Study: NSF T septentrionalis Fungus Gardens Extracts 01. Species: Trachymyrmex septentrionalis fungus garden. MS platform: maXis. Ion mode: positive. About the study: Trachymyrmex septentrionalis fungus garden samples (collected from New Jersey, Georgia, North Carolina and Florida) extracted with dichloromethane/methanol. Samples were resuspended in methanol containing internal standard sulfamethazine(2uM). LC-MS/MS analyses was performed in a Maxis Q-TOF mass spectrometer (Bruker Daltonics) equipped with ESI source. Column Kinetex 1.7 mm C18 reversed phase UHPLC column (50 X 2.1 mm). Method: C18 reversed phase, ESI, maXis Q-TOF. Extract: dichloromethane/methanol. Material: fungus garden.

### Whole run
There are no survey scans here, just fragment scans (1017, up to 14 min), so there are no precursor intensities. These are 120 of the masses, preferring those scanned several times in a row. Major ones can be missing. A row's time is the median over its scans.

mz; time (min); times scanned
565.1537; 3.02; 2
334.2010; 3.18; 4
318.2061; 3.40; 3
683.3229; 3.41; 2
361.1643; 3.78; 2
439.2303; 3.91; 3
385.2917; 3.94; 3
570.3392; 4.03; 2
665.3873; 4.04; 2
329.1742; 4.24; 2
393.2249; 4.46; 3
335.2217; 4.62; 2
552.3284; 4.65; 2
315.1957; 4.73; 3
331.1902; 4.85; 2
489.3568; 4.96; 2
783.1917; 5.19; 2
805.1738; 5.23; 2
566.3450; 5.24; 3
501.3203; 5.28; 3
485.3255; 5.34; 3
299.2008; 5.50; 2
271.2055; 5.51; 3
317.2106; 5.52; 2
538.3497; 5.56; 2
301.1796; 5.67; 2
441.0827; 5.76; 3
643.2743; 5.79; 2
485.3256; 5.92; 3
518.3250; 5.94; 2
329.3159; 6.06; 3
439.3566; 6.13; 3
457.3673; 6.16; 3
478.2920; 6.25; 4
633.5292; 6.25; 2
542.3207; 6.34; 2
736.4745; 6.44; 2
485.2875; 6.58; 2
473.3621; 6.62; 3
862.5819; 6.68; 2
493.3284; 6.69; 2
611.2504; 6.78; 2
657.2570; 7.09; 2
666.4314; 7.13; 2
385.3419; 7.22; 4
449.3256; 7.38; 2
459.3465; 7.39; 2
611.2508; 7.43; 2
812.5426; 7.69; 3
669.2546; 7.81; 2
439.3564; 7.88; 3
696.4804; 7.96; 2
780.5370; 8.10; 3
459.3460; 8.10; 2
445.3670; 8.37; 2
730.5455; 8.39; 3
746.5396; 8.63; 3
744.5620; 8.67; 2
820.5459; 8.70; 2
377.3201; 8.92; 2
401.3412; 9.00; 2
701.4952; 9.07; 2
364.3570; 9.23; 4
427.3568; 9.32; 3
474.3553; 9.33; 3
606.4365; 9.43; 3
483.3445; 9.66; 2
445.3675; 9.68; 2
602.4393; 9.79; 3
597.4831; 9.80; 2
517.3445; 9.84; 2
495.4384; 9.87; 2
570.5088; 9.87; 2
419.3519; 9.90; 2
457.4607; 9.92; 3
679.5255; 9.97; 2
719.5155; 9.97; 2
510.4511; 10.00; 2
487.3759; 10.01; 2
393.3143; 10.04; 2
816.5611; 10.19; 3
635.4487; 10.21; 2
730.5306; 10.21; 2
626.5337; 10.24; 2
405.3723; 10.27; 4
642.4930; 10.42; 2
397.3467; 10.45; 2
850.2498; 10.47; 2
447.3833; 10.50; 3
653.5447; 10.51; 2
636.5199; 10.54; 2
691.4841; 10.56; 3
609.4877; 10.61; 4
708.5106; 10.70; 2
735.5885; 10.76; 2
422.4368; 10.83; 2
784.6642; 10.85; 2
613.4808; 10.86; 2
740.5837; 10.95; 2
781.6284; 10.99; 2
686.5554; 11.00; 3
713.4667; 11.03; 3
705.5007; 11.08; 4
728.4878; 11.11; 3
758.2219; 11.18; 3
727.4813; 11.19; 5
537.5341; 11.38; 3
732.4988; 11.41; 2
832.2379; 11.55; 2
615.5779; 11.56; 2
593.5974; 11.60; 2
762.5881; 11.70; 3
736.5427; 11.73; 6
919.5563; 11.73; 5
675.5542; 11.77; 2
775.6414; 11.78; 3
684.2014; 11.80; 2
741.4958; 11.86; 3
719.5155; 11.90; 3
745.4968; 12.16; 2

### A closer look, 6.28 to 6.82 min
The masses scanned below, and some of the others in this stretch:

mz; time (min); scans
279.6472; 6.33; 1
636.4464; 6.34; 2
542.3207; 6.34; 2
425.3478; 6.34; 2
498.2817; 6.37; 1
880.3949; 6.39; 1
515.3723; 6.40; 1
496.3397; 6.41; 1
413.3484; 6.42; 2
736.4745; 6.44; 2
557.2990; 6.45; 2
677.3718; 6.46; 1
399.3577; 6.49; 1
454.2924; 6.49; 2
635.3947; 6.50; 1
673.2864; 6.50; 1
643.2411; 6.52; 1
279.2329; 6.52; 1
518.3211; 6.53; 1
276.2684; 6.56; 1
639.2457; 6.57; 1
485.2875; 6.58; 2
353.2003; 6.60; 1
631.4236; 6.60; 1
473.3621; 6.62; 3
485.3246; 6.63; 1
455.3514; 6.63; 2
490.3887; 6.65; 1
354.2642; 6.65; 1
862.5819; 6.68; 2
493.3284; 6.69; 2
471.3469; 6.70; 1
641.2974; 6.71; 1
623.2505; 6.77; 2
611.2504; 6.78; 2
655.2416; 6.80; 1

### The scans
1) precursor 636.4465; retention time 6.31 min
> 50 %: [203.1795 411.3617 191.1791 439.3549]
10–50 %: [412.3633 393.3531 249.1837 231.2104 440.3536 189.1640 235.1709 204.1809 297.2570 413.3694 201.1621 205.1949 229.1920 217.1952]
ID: Composition C36H62NO8+; not identified further. (p = 1.00). Class: Prenol lipids.
Peaks: 440.3536: C29H46NO2+; 439.3549: C30H47O2+; 411.3617: C29H47O+; 393.3531: C29H45+; 297.2570: C22H33+; 249.1837: C16H25O2+; 231.2104: C17H27+; 217.1952: C16H25+; 205.1949: C15H25+; 203.1795: C15H23+; 191.1791: C14H23+; 189.1640: C14H21+

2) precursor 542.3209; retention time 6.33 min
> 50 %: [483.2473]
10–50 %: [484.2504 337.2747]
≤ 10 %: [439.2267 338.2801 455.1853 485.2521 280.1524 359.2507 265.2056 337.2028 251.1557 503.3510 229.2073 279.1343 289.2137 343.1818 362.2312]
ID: Ion C26H50NNaO7P+, likely [M+Na]+ of C26H50NO7P; structure open. (p = 0.90). Class: Glycerophospholipids.
Peaks: 483.2473: C23H41NaO7P+ loss of C3H9N; 337.2747: C21H37O3+; 280.1524: C13H23NNaO4+

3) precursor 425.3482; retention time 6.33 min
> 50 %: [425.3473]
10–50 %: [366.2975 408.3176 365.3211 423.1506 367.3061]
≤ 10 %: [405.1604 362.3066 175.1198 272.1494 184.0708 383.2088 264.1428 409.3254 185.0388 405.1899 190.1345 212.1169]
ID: Ion formula probably C23H45N4O3+.

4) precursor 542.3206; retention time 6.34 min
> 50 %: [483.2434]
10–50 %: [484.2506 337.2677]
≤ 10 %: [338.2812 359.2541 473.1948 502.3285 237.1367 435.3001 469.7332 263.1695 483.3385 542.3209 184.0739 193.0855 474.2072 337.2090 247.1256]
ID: Composition C26H50NNaO7P+; not identified further. Some main peaks are unassigned, so the spectrum may be mixed.

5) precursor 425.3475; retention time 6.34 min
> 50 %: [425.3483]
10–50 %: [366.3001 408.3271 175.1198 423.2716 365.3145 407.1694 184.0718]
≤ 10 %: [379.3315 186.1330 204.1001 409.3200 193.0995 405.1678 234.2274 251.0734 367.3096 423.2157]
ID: Ion formula probably C23H45N4O3+.

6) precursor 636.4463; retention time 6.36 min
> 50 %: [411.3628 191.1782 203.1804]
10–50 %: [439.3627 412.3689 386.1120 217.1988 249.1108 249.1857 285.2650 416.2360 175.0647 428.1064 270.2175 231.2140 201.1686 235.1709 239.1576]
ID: Composition C36H62NO8+; not identified further.

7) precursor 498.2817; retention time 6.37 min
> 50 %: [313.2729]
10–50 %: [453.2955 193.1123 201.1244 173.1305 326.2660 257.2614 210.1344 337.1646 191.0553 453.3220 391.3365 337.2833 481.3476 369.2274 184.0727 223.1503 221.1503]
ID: Tentatively the lipid LPS 16:0 (C22H44NO9P, [M+H]+).

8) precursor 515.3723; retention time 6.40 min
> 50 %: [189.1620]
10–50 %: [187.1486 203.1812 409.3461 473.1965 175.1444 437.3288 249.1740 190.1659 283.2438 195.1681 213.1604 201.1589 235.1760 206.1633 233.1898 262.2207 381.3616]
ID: Composition C32H51O5+; not identified further. A better scan would help confirm this. Some main peaks are unassigned, so the spectrum may be mixed.

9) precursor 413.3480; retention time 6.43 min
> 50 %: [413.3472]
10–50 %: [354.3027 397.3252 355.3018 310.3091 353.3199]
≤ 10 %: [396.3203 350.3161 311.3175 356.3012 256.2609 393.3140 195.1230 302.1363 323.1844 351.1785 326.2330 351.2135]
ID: Ion formula probably C22H45N4O3+.

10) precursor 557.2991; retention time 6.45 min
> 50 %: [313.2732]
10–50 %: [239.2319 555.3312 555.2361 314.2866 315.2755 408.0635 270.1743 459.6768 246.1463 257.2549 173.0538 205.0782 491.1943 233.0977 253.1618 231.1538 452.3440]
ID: Ion formula probably C25H49O11S+. A better scan would help confirm this.

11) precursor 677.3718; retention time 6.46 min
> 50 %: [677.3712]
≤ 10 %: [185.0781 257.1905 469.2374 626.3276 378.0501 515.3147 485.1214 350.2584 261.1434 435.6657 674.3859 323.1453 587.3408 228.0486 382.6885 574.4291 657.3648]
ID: Ion formula probably C31H58NaO14+. Another ion of the same compound would help confirm this.

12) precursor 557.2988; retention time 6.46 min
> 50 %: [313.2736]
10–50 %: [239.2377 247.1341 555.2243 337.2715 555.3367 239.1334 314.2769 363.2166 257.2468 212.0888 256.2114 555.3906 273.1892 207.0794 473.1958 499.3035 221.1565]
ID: Likely the lipid SQMG 16:0 (C25H48O11S, [M+H]+).

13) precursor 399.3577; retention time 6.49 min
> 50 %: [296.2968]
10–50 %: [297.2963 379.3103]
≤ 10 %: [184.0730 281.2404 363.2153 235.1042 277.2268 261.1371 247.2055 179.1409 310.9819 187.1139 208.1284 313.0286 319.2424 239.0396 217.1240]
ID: Ion formula probably C23H47N2O3+.

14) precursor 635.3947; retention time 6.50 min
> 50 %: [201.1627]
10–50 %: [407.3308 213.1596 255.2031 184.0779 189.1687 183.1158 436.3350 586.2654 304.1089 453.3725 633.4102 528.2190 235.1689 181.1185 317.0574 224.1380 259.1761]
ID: Ion formula probably C39H55O7+. A better scan would help confirm this. Some main peaks are unassigned, so the spectrum may be mixed.

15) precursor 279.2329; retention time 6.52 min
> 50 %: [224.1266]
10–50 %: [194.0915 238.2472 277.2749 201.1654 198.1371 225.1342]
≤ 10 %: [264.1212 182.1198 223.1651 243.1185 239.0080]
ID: Ion formula probably C18H31O2+. A better scan would help confirm this. Some main peaks are unassigned, so the spectrum may be mixed.

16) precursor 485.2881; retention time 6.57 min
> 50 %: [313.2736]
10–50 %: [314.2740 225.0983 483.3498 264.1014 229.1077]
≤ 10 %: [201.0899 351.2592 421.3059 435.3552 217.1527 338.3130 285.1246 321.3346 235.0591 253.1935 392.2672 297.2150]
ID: Tentatively the lipid LPG 16:0 (C22H45O9P, [M+H]+). (p = 0.57).
Peaks: 313.2736: C19H37O3+; 253.1935: C12H30O3P+; 229.1077: C11H17O5+; 201.0899: C13H13O2+

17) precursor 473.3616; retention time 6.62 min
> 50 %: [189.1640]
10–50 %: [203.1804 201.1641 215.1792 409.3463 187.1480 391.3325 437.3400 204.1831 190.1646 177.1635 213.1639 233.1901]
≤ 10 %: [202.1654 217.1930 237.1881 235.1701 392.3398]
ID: Ion C30H49O4+, likely [M+H]+ of C30H48O4; structure open. (p = 0.94).
Peaks: 437.3400: C30H45O2+ loss of 2 H2O; 409.3463: C29H45O+ loss of CH2O2 + H2O; 235.1701: C15H23O2+; 233.1901: C16H25O+; 215.1792: C16H23+; 213.1639: C16H21+; 201.1641: C15H21+; 189.1640: C14H21+; 187.1480: C14H19+; 177.1635: C13H21+

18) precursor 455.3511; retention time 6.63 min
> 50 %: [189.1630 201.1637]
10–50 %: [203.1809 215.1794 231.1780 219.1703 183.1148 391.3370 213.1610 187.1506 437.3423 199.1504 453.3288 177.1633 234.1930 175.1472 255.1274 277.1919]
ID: Elutes with scan 17, and the two masses fit one molecule, C30H48O4, as [M+H]+ there and [M+H-H2O]+ here. The ion is then C30H47O3+.
Peaks: 437.3423: C30H45O2+ loss of H2O; 391.3370: C29H43+ loss of CH2O2 + H2O; 215.1794: C16H23+; 201.1637: C15H21+; 189.1630: C14H21+; 177.1633: C13H21+; 175.1472: C13H19+

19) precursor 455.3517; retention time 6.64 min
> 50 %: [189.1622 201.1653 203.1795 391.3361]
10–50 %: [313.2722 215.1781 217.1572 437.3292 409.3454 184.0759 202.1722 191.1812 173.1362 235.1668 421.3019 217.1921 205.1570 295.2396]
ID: Appears at about the same time as scan 17, and the two masses fit one molecule, C30H48O4, as [M+H]+ there and [M+H-H2O]+ here. So this ion is probably C30H47O3+.

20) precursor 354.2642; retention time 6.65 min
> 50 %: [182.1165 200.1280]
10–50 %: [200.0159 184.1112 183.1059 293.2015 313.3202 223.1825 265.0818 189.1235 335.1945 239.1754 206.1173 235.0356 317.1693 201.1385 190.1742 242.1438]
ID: Composition C20H36NO4+; not identified further. (p = 0.92).
Peaks: 200.1280: C10H18NO3+; 184.1112: C13H14N+; 182.1165: C10H16NO2+

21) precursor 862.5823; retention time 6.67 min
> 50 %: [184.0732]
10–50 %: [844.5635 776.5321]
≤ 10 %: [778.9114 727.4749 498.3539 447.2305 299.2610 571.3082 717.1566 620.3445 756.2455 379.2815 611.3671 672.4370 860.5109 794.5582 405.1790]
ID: Ion C45H85NO12P+, likely [M+H]+ of C45H84NO12P; structure open. A better scan would help confirm this. (p = 0.74).
Peaks: 727.4749: C36H72O12P+; 498.3539: C24H53NO7P+; 184.0732: C5H15NO4P+

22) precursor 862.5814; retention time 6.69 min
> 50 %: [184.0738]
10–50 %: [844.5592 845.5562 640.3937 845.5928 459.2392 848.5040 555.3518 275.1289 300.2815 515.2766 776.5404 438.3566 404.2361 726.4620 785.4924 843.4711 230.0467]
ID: Ion formula probably C45H85NO12P+. (p = 0.54).
Peaks: 845.5562: C45H82O12P+ loss of NH3; 785.4924: C42H74O11P+; 776.5404: C41H79NO10P+ loss of C4H6O2; 555.3518: C30H51O9+; 515.2766: C26H44O8P+; 459.2392: C26H35O7+; 438.3566: C26H48NO4+; 275.1289: C16H19O4+; 184.0738: C5H15NO4P+

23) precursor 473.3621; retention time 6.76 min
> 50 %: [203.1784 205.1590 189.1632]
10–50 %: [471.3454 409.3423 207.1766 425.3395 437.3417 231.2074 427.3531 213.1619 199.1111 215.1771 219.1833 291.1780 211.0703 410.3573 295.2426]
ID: Composition C30H49O4+; not identified further.

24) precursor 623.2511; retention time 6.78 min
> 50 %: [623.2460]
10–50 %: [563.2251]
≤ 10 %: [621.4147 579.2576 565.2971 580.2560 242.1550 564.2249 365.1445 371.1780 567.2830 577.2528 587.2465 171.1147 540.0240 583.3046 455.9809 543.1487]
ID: Composition C35H35N4O7+; not identified further. A better scan would help confirm this.

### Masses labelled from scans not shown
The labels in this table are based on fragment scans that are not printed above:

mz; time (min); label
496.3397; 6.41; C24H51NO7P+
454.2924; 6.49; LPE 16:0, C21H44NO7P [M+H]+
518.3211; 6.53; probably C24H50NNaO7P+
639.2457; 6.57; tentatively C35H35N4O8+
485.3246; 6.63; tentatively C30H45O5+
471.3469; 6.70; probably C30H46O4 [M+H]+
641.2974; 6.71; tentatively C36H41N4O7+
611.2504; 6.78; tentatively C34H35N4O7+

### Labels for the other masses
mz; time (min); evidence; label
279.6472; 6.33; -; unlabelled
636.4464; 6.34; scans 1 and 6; C36H62NO8+
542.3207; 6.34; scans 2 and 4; probably C26H50NO7P [M+Na]+
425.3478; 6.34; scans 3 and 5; tentatively C23H45N4O3+
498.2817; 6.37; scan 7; tentatively LPS 16:0, C22H44NO9P [M+H]+
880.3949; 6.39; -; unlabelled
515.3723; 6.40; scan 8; probably C32H51O5+ (the spectrum may be mixed)
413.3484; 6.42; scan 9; tentatively C22H45N4O3+
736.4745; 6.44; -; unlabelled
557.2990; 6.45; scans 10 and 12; likely SQMG 16:0, C25H48O11S [M+H]+
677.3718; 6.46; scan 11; tentatively C31H58NaO14+
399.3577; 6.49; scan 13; tentatively C23H47N2O3+
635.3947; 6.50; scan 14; tentatively C39H55O7+ (the spectrum may be mixed)
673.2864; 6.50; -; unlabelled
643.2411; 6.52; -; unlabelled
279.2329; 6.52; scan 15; tentatively C18H31O2+ (the spectrum may be mixed)
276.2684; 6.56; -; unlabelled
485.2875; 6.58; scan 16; tentatively LPG 16:0, C22H45O9P [M+H]+
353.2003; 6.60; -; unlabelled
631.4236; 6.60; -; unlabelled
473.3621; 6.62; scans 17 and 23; probably C30H48O4 [M+H]+
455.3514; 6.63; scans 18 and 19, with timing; probably [M+H-H2O]+ of the molecule that gives 473.3621 (C30H48O4)
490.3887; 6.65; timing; probably [M+NH4]+ of the molecule that gives 473.3621 (C30H48O4)
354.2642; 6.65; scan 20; C20H36NO4+
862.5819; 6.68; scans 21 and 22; probably C45H84NO12P [M+H]+
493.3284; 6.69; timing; probably [M+Na]+ of the molecule that gives 471.3469 (C30H46O4)
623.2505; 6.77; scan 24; probably C35H35N4O7+
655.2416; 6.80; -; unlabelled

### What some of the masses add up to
- At 6.62 min, 3 masses probably come from one molecule, C30H48O4: 473.3621 [M+H]+, 490.3887 [M+NH4]+ and 455.3514 [M+H-H2O]+.
- At 6.70 min, 2 masses probably come from one molecule, C30H46O4: 471.3469 [M+H]+ and 493.3284 [M+Na]+.